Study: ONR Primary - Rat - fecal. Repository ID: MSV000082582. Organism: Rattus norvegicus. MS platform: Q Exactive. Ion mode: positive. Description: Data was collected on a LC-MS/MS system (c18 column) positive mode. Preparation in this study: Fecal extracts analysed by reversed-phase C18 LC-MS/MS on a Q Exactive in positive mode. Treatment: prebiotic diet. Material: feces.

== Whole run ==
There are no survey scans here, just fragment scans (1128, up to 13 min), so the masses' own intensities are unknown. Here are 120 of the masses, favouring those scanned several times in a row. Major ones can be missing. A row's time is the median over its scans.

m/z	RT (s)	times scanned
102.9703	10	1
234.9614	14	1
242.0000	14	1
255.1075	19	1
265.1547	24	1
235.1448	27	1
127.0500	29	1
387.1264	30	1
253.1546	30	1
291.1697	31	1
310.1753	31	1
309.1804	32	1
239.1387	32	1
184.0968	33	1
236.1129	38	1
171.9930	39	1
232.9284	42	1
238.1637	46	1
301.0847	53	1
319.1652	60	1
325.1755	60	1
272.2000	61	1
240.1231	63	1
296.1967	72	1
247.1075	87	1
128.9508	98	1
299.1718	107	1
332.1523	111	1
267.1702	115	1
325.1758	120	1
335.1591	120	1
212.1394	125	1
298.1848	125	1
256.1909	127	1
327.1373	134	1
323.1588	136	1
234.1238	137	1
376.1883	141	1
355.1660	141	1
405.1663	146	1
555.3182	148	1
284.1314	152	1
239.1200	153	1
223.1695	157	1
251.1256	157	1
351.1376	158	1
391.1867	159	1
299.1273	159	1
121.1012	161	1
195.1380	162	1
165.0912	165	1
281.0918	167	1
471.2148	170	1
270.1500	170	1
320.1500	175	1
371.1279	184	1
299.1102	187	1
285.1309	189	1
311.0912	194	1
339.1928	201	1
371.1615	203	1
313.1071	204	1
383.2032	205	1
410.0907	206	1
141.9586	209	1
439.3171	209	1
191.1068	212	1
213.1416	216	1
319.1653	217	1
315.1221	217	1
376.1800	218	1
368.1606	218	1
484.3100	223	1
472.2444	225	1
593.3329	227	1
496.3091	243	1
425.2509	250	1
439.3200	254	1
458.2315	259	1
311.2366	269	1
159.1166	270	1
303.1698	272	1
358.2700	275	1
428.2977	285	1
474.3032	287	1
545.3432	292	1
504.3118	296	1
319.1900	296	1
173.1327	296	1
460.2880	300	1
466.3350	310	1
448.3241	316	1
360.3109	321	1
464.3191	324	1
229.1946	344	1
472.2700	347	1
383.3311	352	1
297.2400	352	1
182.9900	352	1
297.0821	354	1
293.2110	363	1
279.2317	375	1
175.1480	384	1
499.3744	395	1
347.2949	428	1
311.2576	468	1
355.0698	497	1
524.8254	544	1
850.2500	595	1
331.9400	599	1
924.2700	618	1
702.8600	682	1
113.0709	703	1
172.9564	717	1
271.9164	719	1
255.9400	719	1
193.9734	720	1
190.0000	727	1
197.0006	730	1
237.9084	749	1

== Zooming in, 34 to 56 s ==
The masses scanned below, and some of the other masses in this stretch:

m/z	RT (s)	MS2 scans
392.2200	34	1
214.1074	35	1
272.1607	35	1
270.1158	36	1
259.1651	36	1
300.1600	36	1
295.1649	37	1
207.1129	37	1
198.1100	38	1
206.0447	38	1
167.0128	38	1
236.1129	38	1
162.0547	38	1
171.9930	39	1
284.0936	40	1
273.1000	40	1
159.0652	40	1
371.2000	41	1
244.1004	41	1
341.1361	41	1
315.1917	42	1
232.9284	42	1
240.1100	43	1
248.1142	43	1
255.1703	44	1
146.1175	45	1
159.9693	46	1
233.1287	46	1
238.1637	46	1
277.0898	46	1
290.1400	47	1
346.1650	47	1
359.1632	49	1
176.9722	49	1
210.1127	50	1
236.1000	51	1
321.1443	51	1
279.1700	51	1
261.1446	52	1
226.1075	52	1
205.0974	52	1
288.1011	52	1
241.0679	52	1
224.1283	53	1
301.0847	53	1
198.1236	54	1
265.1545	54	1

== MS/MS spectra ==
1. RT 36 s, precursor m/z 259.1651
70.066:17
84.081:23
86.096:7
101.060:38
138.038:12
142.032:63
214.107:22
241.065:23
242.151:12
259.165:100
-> Best ion formula, uncertain: C12H23N2O4+. This scan alone may not settle the call. (p = 0.76).
Assigned peaks:
  259.165 = precursor
  214.107 = C10H16NO4+ loss of C2H7N
  101.060 = C5H9O2+
  86.096 = C5H12N+
  84.081 = C5H10N+
  70.066 = C4H8N+

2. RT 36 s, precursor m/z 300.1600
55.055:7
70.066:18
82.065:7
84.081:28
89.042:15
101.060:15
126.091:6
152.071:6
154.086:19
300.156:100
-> Tentative formulas, best first: C18H22NO3+ 0.89; C13H27NNaO3S+ 0.10. If right, neutral C18H21NO3, [M+H]+. Under C18H22NO3+: fragment formulas: 154.086 C8H12NO2+, 152.071 C8H10NO2+, 126.091 C7H12NO+, 101.060 C5H9O2+, 84.081 C5H10N+, 82.065 C5H8N+, 70.066 C4H8N+, 55.055 C4H7+. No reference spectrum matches.

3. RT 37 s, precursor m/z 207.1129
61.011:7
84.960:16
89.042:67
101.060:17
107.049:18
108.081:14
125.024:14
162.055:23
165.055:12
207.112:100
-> Best ion formula, uncertain: C11H15N2O2+. The call may need more than this one scan.

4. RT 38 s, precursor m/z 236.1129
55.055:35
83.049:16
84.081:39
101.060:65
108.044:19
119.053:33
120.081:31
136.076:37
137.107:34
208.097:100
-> Best ion formula, uncertain: C9H18NO6+. This scan alone may not settle the call. (p = 0.73).
Structure candidates, most likely first:
  Methyl 2-acetamido-2-deoxy-glucopyranoside, COC1OC(CO)C(O)C(O)C1NC(C)=O as [M+H]+, p=0.10
  5-(3-carboxypropanoyloxy)pentanoic acid, O=C(O)CCCCOC(=O)CCC(=O)O as [M+NH4]+, p=0.04
  other, p=0.86
Assigned peaks:
  136.076 = C8H10NO+
  120.081 = C8H10N+
  108.044 = C6H6NO+
  101.060 = C5H9O2+
  84.081 = C5H10N+
  83.049 = C5H7O+
  55.055 = C4H7+

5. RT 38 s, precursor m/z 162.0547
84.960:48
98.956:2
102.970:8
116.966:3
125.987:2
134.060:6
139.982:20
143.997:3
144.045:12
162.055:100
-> Best ion formula, uncertain: C9H8NO2+.

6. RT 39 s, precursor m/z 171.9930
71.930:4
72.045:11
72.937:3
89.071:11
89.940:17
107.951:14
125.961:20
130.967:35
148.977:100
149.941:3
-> Reads as inorganic or metal-containing ion. (p = 0.80)

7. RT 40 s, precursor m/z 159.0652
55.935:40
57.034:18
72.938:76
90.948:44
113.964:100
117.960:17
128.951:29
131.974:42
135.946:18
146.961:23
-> Best ion formula, uncertain: C7H11O4+. The call may need more than this one scan. Some main peaks are unassigned, so the spectrum may be mixed.

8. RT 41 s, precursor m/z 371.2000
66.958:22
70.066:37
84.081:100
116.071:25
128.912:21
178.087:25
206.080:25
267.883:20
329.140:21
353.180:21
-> Low-mass fragments fit 116.071 C5H10NO2+, 84.081 C5H10N+, 70.066 C4H8N+. No confident formula. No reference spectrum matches.

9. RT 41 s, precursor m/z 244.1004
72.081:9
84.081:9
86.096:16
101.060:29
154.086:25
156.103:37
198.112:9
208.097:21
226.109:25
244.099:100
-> Low-mass fragments fit 156.103 C8H14NO2+, 101.060 C5H9O2+, 86.096 C5H12N+, 84.081 C5H10N+, 72.081 C4H10N+. No confident formula. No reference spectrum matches.

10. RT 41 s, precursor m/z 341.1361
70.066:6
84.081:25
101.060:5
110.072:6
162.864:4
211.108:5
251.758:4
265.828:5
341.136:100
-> Low-mass fragments fit 110.072 C5H8N3+, 101.060 C5H9O2+, 84.081 C5H10N+, 70.066 C4H8N+. Tentative formulas, best first: C16H17N6O3+ 0.13. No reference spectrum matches.

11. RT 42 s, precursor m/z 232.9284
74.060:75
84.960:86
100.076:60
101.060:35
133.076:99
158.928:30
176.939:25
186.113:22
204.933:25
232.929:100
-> Reads as inorganic or metal-containing ion. This scan alone may not settle the call. (p = 0.78)

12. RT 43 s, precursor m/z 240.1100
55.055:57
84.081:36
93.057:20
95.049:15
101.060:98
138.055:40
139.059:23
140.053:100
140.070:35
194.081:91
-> Low-mass fragments fit 84.081 C5H10N+, 55.055 C4H7+. No confident formula. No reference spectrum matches.

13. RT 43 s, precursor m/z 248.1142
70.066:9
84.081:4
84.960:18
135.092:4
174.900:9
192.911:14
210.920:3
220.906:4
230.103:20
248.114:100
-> Losses from the precursor: H2O to 230.103. Low-mass fragments fit 135.092 C8H11N2+, 84.081 C5H10N+, 70.066 C4H8N+. No confident formula. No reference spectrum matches.

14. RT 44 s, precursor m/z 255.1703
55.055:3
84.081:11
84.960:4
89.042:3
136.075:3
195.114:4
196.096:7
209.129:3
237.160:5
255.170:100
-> Best ion formula, uncertain: C13H23N2O3+. (p = 0.55).
Assigned peaks:
  255.170 = precursor
  237.160 = C13H21N2O2+ loss of H2O
  209.129 = C11H17N2O2+ loss of C2H6O
  195.114 = C10H15N2O2+ loss of C3H8O
  136.075 = C8H10NO+
  84.081 = C5H10N+
  55.055 = C4H7+

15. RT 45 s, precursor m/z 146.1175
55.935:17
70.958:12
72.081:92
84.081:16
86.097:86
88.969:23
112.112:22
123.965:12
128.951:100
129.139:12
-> Ion formula C7H16NO2+; adduct and structure open.

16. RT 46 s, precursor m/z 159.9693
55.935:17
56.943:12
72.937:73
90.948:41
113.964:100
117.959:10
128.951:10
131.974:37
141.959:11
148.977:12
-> Reads as inorganic or metal-containing ion. (p = 0.80)

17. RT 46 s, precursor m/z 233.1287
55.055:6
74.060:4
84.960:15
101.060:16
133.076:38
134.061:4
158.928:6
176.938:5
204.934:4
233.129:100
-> Ion C13H17N2O2+, likely [M+H]+ of C13H16N2O2; structure open. This scan alone may not settle the call. (p = 0.70).
Assigned peaks:
  233.129 = precursor
  134.061 = C8H8NO+ loss of C5H9NO
  133.076 = C8H9N2+
  101.060 = C5H9O2+
  74.060 = C3H8NO+
  55.055 = C4H7+

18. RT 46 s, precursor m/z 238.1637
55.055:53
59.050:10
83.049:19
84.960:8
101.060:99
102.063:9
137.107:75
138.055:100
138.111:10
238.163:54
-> Ion formula C13H21N2O2+; adduct and structure open. What was isolated is the M+1 isotope of that ion. (p = 0.95)

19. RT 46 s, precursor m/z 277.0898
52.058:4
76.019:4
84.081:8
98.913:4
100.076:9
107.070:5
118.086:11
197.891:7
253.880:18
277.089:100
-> Low-mass fragments fit 118.086 C5H12NO2+, 107.070 C4H11O3+, 100.076 C5H10NO+, 84.081 C5H10N+. No confident formula. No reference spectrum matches.

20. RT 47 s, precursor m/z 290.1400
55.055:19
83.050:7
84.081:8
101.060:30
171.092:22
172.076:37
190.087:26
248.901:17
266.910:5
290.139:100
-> Best ion formula, uncertain: C16H20NO4+. (p = 0.74).
Assigned peaks:
  290.139 = precursor
  190.087 = C11H12NO2+
  172.076 = C11H10NO+
  101.060 = C5H9O2+
  84.081 = C5H10N+
  83.050 = C5H7O+
  55.055 = C4H7+

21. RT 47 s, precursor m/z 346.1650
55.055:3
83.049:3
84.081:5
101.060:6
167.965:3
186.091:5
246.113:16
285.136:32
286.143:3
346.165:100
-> Best ion formula, uncertain: C19H24NO5+. This scan alone may not settle the call. (p = 0.69).
Structure candidates for C19H23NO5 [M+H]+, most likely first:
  COc1cccc(OC)c1OCCNCC1COc2ccccc2O1, p=0.30
  other, p=0.70
Assigned peaks:
  346.165 = precursor
  285.136 = C17H19NO3+•
  246.113 = C14H16NO3+
  186.091 = C12H12NO+
  101.060 = C5H9O2+
  84.081 = C5H10N+
  83.049 = C5H7O+
  55.055 = C4H7+

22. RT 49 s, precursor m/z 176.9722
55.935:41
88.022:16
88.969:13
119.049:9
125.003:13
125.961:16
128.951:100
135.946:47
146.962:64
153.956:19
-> Reads as inorganic or metal-containing ion. (p = 0.80)

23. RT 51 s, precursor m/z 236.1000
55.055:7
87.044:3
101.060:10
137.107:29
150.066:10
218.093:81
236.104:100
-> Best ion formula, uncertain: C11H14N3O3+. (p = 0.69).
Assigned peaks:
  236.104 = precursor
  218.093 = C11H12N3O2+ loss of H2O
  150.066 = C7H8N3O+ loss of C4H6O2
  137.107 = C8H13N2+ loss of C3HNO3
  101.060 = C5H9O2+
  55.055 = C4H7+

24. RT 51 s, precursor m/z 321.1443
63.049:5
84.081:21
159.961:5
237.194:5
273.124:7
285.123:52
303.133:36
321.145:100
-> Best ion formula, uncertain: C16H21N2O5+. (p = 0.88).
Structure candidates for C16H20N2O5 [M+H]+, most likely first:
  Cc1ncc(CO)c(Cc2nc(C)c(O)c(CO)c2CO)c1O, p=0.19
  Cc1ncc(CO)c(CO)c1Oc1c(C)ncc(CO)c1CO, p=0.05
  Cc1ncc(Cc2nc(C)c(O)c(CO)c2CO)c(CO)c1O, p=0.04
  OCC1C(O)C(O)C(O)c2nc(C(O)Cc3ccccc3)cn21, p=0.04
  other, p=0.68
Assigned peaks:
  321.145 = precursor
  303.133 = C16H19N2O4+ loss of H2O
  285.123 = C16H17N2O3+ loss of 2 H2O
  273.124 = C15H17N2O3+ loss of CH4O2
  84.081 = C5H10N+

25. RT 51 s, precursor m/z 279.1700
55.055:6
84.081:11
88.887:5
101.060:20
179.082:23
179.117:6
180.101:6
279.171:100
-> Best ion formula, uncertain: C15H23N2O3+. (p = 0.87).
Assigned peaks:
  279.171 = precursor
  179.082 = C9H11N2O2+
  101.060 = C5H9O2+
  84.081 = C5H10N+
  55.055 = C4H7+

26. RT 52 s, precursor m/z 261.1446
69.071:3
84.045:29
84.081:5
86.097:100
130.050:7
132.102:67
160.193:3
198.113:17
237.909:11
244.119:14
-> Level 2: gamma-Glutamylleucine | C11H20N2O5 | [M+H]+ | CC(C)CC(N=C(O)CCC(N)C(=O)O)C(=O)O No standard was run, so an isomer is possible. (Organic acids and derivatives > Carboxylic acids and derivatives).
Assigned peaks:
  244.119 = C11H18NO5+ loss of NH3
  198.113 = C10H16NO3+ loss of CH5NO2
  132.102 = C6H14NO2+
  130.050 = C5H8NO3+
  86.097 = C5H12N+
  84.045 = C4H6NO+

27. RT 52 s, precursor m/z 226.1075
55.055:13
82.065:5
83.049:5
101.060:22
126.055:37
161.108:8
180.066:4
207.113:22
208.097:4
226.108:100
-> Ion C11H16NO4+, likely [M+H]+ of C11H15NO4; structure open. (p = 0.77).
Structure candidates for C11H15NO4 [M+H]+, most likely first:
  5-(3-hydroxy-2-methyl-4-oxo-1-pyridinyl)pentanoic acid, Cc1c(O)c(=O)ccn1CCCCC(=O)O, p=0.17
  other, p=0.83
Assigned peaks:
  226.108 = precursor
  208.097 = C11H14NO3+ loss of H2O
  180.066 = C9H10NO3+ loss of C2H6O
  126.055 = C6H8NO2+
  101.060 = C5H9O2+
  83.049 = C5H7O+
  82.065 = C5H8N+
  55.055 = C4H7+

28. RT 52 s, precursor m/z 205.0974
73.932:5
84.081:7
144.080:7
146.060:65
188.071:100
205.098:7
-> Likely Tryptophan, NC(Cc1c[nH]c2ccccc12)C(=O)O (C11H12N2O2, [M+H]+). (p = 0.82). Class: Indoles and derivatives.
Structure candidates for C11H12N2O2 [M+H]+, most likely first:
  Tryptophan, NC(Cc1c[nH]c2ccccc12)C(=O)O, p=0.82
  other, p=0.18
Assigned peaks:
  205.098 = precursor
  188.071 = C11H10NO2+ loss of NH3
  146.060 = C9H8NO+ loss of C2H5NO
  144.080 = C10H10N+ loss of CH3NO2
  84.081 = C5H10N+

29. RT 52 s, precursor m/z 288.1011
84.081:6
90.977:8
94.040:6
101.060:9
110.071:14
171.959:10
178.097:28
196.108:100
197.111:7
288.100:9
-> Tentative formulas, best first: C11H18N3O4S+ 0.83. If right, neutral C11H17N3O4S, [M+H]+. Under C11H18N3O4S+: peaks explained: 196.108 C9H14N3O2+, 178.097 C9H12N3O+, 110.071 C5H8N3+, 101.060 C5H9O2+, 94.040 C4H4N3+, 84.081 C5H10N+. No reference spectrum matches.

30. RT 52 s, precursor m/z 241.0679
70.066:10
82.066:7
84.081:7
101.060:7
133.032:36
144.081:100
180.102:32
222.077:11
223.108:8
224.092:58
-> Low-mass fragments fit 101.060 C5H9O2+. No confident formula. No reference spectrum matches.

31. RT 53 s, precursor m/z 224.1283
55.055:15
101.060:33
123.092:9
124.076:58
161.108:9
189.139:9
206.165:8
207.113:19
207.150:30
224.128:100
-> Ion formula C12H18NO3+; adduct and structure open. This scan alone may not settle the call. (p = 0.93).
Assigned peaks:
  224.128 = precursor
  124.076 = C7H10NO+
  101.060 = C5H9O2+
  55.055 = C4H7+

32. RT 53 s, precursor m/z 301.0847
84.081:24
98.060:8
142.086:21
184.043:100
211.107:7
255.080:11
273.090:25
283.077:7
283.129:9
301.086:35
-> Ion C12H17N2O5S+, likely [M+H]+ of C12H16N2O5S; structure open. (p = 0.73).
Assigned peaks:
  301.086 = precursor
  255.080 = C11H15N2O3S+ loss of CH2O2
  211.107 = C10H15N2O3+ loss of C2H2O2S
  184.043 = C8H10NO2S+
  142.086 = C7H12NO2+
  98.060 = C5H8NO+
  84.081 = C5H10N+

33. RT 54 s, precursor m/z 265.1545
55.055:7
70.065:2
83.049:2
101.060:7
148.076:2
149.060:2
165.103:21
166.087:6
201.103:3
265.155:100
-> Ion formula C14H21N2O3+; adduct and structure open. (p = 0.99).
Assigned peaks:
  265.155 = precursor
  201.103 = C12H13N2O+
  166.087 = C9H12NO2+ loss of C5H9NO
  165.103 = C9H13N2O+
  149.060 = C9H9O2+
  148.076 = C9H10NO+
  101.060 = C5H9O2+
  83.049 = C5H7O+
  70.065 = C4H8N+
  55.055 = C4H7+

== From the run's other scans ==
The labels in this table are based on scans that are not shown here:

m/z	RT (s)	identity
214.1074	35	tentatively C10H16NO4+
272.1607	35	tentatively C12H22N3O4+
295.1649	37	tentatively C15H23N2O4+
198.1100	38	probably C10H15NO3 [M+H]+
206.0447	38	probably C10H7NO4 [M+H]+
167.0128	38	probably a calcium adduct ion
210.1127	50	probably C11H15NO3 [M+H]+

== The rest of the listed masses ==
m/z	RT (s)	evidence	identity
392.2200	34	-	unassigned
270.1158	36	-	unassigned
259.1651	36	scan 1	tentatively C12H23N2O4+
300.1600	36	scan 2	unassigned
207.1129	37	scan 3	tentatively C11H15N2O2+
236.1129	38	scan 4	tentatively C9H18NO6+
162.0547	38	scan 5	tentatively C9H8NO2+
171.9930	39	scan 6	probably an inorganic or metal-containing ion
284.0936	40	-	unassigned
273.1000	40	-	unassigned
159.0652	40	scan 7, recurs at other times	tentatively C7H11O4+ (the spectrum may be mixed) (perhaps background, or a peak's tail)
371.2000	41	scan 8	unassigned
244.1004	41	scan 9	unassigned
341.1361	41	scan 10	unassigned
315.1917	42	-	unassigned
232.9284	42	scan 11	probably an inorganic or metal-containing ion
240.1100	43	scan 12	unassigned
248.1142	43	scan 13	unassigned
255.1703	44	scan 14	tentatively C13H23N2O3+
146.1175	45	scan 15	probably C7H16NO2+
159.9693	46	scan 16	probably an inorganic or metal-containing ion
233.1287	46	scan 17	probably C13H16N2O2 [M+H]+
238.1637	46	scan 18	perhaps an isotope peak of C13H21N2O2+
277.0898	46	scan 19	unassigned
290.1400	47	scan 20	tentatively C16H20NO4+
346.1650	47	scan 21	tentatively C19H24NO5+
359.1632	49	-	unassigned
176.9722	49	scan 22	probably an inorganic or metal-containing ion
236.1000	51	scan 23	tentatively C11H14N3O3+
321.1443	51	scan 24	tentatively C16H21N2O5+
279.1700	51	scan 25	tentatively C15H23N2O3+
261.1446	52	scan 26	putatively gamma-Glutamylleucine or an isomer, C11H20N2O5 [M+H]+
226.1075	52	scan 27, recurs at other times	probably C11H15NO4 [M+H]+ (perhaps background, or a peak's tail)
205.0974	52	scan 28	likely Tryptophan, C11H12N2O2 [M+H]+
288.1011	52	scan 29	unassigned
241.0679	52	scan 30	unassigned
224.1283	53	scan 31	probably C12H18NO3+
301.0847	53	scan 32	probably C12H16N2O5S [M+H]+
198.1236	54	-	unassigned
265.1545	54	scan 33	C14H21N2O3+